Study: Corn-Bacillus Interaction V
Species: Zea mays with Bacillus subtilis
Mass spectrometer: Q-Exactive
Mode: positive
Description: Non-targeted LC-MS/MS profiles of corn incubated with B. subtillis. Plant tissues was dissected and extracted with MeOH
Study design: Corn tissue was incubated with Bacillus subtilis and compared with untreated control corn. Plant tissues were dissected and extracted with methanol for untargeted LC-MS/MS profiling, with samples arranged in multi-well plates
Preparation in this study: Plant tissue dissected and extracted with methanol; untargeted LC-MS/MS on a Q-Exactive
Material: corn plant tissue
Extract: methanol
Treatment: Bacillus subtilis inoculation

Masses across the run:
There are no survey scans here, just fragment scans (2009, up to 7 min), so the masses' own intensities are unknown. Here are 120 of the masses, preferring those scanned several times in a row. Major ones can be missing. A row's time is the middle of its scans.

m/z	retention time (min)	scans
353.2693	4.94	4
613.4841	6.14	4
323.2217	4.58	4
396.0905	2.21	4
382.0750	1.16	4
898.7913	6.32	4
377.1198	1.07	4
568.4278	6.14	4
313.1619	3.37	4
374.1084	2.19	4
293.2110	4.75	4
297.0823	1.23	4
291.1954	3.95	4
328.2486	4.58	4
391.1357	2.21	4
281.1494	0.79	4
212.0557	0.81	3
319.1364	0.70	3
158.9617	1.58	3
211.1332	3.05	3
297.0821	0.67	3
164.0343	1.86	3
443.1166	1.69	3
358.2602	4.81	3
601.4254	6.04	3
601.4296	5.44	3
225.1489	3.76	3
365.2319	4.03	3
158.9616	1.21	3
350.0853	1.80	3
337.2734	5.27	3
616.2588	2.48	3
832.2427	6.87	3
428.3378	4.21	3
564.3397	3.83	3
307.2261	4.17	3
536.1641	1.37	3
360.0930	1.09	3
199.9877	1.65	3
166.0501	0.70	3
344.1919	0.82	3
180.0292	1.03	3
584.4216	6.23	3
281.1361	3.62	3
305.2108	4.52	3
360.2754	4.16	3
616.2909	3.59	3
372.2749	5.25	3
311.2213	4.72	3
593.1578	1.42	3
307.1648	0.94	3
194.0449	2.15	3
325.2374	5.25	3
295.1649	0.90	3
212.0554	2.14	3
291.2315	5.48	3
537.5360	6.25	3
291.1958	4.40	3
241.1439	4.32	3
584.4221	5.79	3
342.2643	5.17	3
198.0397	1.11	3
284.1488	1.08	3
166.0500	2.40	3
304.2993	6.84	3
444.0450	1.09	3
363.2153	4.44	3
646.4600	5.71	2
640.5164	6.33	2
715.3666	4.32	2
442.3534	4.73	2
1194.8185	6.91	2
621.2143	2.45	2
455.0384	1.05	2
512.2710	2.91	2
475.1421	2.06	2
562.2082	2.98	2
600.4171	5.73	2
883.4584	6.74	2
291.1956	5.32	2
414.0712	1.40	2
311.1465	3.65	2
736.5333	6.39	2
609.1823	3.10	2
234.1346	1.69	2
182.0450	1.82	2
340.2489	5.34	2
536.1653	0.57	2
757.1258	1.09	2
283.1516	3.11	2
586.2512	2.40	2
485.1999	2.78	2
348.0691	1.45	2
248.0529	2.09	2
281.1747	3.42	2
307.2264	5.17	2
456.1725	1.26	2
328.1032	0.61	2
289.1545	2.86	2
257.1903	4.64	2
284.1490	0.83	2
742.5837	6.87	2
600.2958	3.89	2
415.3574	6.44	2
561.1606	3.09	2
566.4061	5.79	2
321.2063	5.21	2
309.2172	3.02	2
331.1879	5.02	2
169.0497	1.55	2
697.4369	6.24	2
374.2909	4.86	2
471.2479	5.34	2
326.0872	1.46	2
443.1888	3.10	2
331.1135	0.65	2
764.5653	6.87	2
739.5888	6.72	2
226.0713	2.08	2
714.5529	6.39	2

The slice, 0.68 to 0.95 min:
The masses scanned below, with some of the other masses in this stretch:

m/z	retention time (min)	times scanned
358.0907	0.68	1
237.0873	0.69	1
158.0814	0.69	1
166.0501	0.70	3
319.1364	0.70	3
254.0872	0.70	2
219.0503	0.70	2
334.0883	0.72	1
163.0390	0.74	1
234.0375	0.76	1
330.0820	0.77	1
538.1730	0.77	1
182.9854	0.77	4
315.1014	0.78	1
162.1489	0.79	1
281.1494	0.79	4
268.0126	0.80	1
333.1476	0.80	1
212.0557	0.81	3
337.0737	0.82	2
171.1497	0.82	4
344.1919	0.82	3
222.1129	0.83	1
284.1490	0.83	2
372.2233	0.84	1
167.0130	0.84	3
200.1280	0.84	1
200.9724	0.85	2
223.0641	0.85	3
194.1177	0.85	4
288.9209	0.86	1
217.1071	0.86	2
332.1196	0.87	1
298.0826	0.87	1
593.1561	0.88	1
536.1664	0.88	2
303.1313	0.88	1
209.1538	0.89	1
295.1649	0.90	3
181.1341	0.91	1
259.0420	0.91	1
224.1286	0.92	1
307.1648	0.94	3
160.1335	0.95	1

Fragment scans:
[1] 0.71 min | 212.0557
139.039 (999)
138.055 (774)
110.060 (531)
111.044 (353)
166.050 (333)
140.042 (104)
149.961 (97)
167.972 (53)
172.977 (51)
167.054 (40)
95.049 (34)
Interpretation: Likely DIMBOA, COc1ccc2c(c1)OC(O)C(=O)N2O (C9H9NO5, [M+H]+). Confidence 0.74.
Ranked candidates for C9H9NO5 [M+H]+: DIMBOA, COc1ccc2c(c1)OC(O)C(=O)N2O 74% | 2,5-dihydroxy-7-methoxy-4H-1,4-benzoxazin-3-one, COc1cc(O)c2c(c1)OC(O)C(=O)N2 3% | none of these 23%
Peaks: 110.060 = C6H8NO+ | 111.044 = C6H7O2+ | 138.055 = C7H8NO2+ loss of C2H2O3 | 139.039 = C7H7O3+ loss of C2H3NO2 | 166.050 = C8H8NO3+ loss of CH2O2

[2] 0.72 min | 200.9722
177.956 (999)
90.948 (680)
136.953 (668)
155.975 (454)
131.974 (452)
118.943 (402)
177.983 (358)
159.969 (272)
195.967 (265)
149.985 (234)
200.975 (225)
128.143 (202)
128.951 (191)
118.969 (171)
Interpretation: Likely inorganic or metal-containing ion. Confidence 0.80.

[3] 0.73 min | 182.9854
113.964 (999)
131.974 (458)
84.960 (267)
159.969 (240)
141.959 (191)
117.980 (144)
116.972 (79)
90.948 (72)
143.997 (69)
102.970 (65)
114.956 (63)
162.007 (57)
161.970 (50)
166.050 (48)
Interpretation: Likely inorganic or metal-containing ion. Confidence 0.80.

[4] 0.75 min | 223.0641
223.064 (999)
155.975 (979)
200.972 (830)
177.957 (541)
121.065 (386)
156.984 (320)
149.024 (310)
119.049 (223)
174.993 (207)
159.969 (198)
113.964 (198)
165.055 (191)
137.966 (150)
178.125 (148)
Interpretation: Likely inorganic or metal-containing ion. This scan alone may not settle the call. Confidence 0.78.

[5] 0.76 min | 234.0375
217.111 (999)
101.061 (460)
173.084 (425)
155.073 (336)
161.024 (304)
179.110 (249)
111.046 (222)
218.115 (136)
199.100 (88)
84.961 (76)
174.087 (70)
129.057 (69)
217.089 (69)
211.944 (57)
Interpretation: Comes out with scan 1, and the two masses fit one molecule, C9H9NO5, as [M+H]+ there and [M+Na]+ here. The ion is then C9H9NNaO5+.

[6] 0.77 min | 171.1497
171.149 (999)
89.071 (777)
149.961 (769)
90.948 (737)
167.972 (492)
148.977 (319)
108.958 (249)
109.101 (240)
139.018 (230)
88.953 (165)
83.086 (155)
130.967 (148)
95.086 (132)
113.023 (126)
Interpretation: Best ion formula, uncertain: C9H19N2O+. The call may need more than this one scan. Some main peaks are unassigned, so the spectrum may be mixed.

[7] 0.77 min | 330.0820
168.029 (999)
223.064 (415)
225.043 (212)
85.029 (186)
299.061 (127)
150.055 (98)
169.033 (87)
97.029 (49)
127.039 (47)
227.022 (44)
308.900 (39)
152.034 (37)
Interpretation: Ion C13H16NO9+, likely [M+H]+ of C13H15NO9; structure open. Confidence 0.78.
Peaks: 85.029 = C4H5O2+ | 97.029 = C5H5O2+ | 127.039 = C6H7O3+ | 150.055 = C8H8NO2+ | 168.029 = C7H6NO4+

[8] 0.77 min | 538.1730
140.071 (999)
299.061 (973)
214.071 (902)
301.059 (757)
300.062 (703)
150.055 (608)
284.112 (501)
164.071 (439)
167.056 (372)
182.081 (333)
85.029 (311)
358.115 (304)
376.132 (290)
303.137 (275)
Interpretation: Low-mass fragments fit 85.029 C4H5O2+.

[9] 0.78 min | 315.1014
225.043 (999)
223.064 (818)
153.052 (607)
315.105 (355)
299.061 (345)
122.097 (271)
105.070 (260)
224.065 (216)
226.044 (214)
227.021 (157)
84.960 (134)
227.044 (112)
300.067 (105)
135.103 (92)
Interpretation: Low-mass fragments fit 122.097 C8H12N+, 105.070 C8H9+.

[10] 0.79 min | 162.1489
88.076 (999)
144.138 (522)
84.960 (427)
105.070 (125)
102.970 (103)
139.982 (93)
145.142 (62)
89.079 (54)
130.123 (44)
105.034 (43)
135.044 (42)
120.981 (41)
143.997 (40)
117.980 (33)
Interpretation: Ion C8H20NO2+, likely [M+H]+ of C8H19NO2; structure open. Confidence 0.80.
Ranked candidates for C8H19NO2 [M+H]+: CC(C)CCNC(C)C(O)O (in silico) 13% | CCCCCNC(C)C(O)O (in silico) 3% | none of these 84%
Peaks: 88.076 = C4H10NO+ loss of C4H10O | 130.123 = C7H16NO+ loss of CH4O | 144.138 = C8H18NO+ loss of H2O

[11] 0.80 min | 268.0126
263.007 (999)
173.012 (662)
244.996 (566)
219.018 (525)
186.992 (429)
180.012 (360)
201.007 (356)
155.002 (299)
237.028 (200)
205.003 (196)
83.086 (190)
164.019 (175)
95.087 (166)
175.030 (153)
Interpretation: Not annotated.

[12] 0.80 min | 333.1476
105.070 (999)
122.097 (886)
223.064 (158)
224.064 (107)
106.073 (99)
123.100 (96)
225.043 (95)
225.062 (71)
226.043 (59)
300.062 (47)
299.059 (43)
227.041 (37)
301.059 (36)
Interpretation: Low-mass fragments fit 122.097 C8H12N+, 105.070 C8H9+. Tentative formulas, best first: C14H25N2O5S+ 0.08.

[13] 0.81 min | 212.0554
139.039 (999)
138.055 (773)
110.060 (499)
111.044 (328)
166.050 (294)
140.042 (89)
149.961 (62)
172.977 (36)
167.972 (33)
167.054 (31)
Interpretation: Likely DIMBOA, COc1ccc2c(c1)OC(O)C(=O)N2O (C9H9NO5, [M+H]+). Confidence 0.74.
Ranked candidates for C9H9NO5 [M+H]+: DIMBOA, COc1ccc2c(c1)OC(O)C(=O)N2O 74% | 2,5-dihydroxy-7-methoxy-4H-1,4-benzoxazin-3-one, COc1cc(O)c2c(c1)OC(O)C(=O)N2 3% | none of these 23%
Peaks: 110.060 = C6H8NO+ | 111.044 = C6H7O2+ | 138.055 = C7H8NO2+ loss of C2H2O3 | 139.039 = C7H7O3+ loss of C2H3NO2 | 166.050 = C8H8NO3+ loss of CH2O2

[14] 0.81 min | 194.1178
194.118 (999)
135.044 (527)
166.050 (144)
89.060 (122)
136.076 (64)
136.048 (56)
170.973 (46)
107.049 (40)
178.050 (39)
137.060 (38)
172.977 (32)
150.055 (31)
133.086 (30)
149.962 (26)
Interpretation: Ion C11H16NO2+, likely [M+H]+ of C11H15NO2; structure open. Confidence 0.83.
Peaks: 107.049 = C7H7O+ loss of C4H9NO | 135.044 = C8H7O2+ loss of C3H9N | 136.076 = C8H10NO+ loss of C3H6O | 137.060 = C8H9O2+ loss of C3H7N | 150.055 = C8H8NO2+ loss of C3H8 | 194.118 = C11H16NO2+ precursor

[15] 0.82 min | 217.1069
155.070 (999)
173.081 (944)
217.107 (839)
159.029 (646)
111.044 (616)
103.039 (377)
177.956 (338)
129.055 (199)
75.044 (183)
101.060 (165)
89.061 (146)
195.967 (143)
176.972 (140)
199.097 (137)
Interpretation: Best ion formula, uncertain: C10H17O5+. Confidence 0.68.
Peaks: 75.044 = C3H7O2+ | 89.061 = C4H9O2+ | 101.060 = C5H9O2+ | 103.039 = C4H7O3+ | 111.044 = C6H7O2+ | 129.055 = C6H9O3+ loss of C4H8O2 | 155.070 = C8H11O3+ loss of C2H6O2 | 159.029 = C6H7O5+ loss of C4H10 | 173.081 = C8H13O4+ loss of C2H4O | 199.097 = C10H15O4+ loss of H2O | 217.107 = C10H17O5+ precursor

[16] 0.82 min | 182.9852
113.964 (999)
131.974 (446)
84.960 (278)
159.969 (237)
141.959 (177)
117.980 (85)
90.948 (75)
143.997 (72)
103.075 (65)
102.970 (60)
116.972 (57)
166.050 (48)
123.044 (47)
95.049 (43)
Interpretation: Likely inorganic or metal-containing ion. Confidence 0.80.

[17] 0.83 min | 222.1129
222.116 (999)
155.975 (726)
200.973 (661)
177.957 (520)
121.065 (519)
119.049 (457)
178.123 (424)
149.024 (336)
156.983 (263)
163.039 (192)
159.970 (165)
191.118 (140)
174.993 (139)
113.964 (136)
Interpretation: Losses from the precursor: CO2 to 178.123, C3H9N to 163.039.

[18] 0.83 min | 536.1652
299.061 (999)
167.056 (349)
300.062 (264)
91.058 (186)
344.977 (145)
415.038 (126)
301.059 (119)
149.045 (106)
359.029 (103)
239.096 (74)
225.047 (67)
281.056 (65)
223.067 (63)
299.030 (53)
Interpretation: Likely siloxane background ion. Confidence 0.95.

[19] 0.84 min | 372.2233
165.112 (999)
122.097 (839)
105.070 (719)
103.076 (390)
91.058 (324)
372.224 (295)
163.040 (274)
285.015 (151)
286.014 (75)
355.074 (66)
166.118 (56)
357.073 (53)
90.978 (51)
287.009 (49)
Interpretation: Low-mass fragments fit 122.097 C8H12N+, 105.070 C8H9+. Tentative formulas, best first: C15H34NO9+ 0.39.

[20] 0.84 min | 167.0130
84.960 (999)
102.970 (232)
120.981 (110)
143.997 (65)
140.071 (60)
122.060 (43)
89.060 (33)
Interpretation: Likely calcium adduct ion: CaC5H7N2O2+. Confidence 0.89.

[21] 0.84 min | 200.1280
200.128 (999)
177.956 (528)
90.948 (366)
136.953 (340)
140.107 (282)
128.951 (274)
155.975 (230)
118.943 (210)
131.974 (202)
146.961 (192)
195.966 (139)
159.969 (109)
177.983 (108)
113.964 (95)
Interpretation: Best ion formula, uncertain: C10H18NO3+. Some main peaks are unassigned, so the spectrum may be mixed.

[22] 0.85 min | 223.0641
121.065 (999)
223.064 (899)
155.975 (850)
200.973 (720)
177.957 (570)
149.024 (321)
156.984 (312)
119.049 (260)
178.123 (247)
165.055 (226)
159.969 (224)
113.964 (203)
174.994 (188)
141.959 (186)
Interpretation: Likely inorganic or metal-containing ion. This scan alone may not settle the call. Confidence 0.78.

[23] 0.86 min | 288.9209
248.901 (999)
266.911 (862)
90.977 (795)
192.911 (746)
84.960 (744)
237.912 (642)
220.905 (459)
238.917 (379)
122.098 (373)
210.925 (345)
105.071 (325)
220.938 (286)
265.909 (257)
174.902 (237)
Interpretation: Likely inorganic or metal-containing ion. Confidence 0.80.

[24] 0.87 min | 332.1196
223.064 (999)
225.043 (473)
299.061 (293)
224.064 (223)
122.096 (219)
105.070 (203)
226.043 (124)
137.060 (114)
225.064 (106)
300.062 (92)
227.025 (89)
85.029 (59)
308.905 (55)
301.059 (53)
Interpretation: Likely siloxane background ion. Confidence 0.95.

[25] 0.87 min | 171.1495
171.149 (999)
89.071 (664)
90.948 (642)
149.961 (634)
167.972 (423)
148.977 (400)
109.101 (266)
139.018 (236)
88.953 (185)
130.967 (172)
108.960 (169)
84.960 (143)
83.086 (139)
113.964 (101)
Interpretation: Best ion formula, uncertain: C9H19N2O+. This scan alone may not settle the call. Some main peaks are unassigned, so the spectrum may be mixed.

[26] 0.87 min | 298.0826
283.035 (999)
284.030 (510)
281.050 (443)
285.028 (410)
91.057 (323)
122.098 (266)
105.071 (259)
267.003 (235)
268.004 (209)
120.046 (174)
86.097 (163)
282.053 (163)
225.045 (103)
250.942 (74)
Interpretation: Low-mass fragments fit 86.097 C5H12N+. Possible markers: 86.097 (leucine or isoleucine immonium).

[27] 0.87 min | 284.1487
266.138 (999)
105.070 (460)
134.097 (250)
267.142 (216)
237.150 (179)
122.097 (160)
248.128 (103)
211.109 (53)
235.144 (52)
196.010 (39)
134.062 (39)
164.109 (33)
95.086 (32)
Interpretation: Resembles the [M+H]+ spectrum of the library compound (OCC(O)C(O)C(O)C(CO)NCCc1ccccc1, m/z 286.1649); the precursor differs by -H2. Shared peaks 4, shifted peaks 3. So [M+H]+ of C14H21NO5. Treat the relationship as a lead only.
Peaks: 105.070 = C8H9+ | 122.097 = C8H12N+ | 134.097 = C9H12N+ | 248.128 = C14H18NO3+ loss of 2 H2O | 266.138 = C14H20NO4+ loss of H2O

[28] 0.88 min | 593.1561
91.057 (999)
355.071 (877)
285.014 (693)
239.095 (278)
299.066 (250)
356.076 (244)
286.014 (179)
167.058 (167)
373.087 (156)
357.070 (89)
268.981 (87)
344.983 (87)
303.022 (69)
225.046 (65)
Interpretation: Likely siloxane background ion. Confidence 0.95.

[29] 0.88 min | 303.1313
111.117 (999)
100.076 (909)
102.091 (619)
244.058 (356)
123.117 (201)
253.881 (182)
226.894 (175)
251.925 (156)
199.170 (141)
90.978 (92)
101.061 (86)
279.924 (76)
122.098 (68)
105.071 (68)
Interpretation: Losses from the precursor: C3H9N to 244.058. Low-mass fragments fit 123.117 C9H15+, 111.117 C8H15+, 105.071 C8H9+. Tentative formulas, best first: C11H19N4O6+ 0.24.

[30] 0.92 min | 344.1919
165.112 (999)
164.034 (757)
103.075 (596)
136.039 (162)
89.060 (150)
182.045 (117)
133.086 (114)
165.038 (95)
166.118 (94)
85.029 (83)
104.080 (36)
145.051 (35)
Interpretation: The ion is C13H30NO9+. Confidence 0.99.
Peaks: 85.029 = C4H5O2+ | 89.060 = C4H9O2+ | 103.075 = C5H11O2+ | 133.086 = C6H13O3+ | 164.034 = C8H6NO3+ | 165.112 = C7H17O4+ | 182.045 = C8H8NO4+

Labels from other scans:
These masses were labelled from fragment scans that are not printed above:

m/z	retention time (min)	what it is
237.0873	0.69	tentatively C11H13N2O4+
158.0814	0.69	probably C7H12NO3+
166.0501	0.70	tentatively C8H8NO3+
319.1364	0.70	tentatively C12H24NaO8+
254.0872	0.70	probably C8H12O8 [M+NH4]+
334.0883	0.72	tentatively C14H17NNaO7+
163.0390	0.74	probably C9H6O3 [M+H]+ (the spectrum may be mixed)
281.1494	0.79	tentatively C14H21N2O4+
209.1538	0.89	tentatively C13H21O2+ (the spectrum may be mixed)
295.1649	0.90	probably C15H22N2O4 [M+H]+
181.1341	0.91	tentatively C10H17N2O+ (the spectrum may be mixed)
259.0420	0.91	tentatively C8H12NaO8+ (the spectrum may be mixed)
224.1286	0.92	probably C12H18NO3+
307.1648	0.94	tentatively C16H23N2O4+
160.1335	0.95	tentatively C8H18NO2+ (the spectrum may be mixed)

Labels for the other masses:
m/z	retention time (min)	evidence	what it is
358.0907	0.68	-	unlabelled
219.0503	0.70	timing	probably [M+H-H2O]+ of the molecule that gives 254.0872 (C8H12O8)
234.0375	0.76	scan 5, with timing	probably [M+Na]+ of the molecule that gives 212.0557 (likely DIMBOA)
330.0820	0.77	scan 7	probably C13H15NO9 [M+H]+
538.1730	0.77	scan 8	unlabelled
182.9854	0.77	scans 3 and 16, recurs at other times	probably an inorganic or metal-containing ion (perhaps background, or a peak's tail)
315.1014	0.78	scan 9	unlabelled
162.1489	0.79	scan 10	probably C8H19NO2 [M+H]+
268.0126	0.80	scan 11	unlabelled
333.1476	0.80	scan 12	unlabelled
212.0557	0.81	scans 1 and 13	likely DIMBOA, C9H9NO5 [M+H]+
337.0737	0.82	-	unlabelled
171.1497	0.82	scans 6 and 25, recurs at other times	tentatively C9H19N2O+ (the spectrum may be mixed) (perhaps background, or a peak's tail)
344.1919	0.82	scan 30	C13H30NO9+
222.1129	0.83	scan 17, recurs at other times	unlabelled (perhaps background, or a peak's tail)
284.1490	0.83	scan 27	probably C14H21NO5 [M+H]+
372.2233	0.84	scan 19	unlabelled
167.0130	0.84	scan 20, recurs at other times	probably a calcium adduct ion (perhaps background, or a peak's tail)
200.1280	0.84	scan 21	tentatively C10H18NO3+ (the spectrum may be mixed)
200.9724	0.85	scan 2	probably an inorganic or metal-containing ion
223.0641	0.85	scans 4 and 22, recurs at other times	probably an inorganic or metal-containing ion (perhaps background, or a peak's tail)
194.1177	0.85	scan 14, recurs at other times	probably C11H15NO2 [M+H]+ (perhaps background, or a peak's tail)
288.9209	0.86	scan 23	probably an inorganic or metal-containing ion
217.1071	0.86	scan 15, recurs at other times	tentatively C10H17O5+ (perhaps background, or a peak's tail)
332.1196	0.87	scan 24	probably a siloxane background ion
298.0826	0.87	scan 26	unlabelled
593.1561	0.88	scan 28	probably a siloxane background ion
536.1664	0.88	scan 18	probably a siloxane background ion
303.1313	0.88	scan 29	unlabelled

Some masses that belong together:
- At 0.70 min, 2 masses probably come from one molecule, C8H12O8: 254.0872 [M+NH4]+ and 219.0503 [M+H-H2O]+.
- At 0.81 min, 2 masses probably come from one molecule, likely DIMBOA (C9H9NO5): 212.0557 [M+H]+ and 234.0375 [M+Na]+.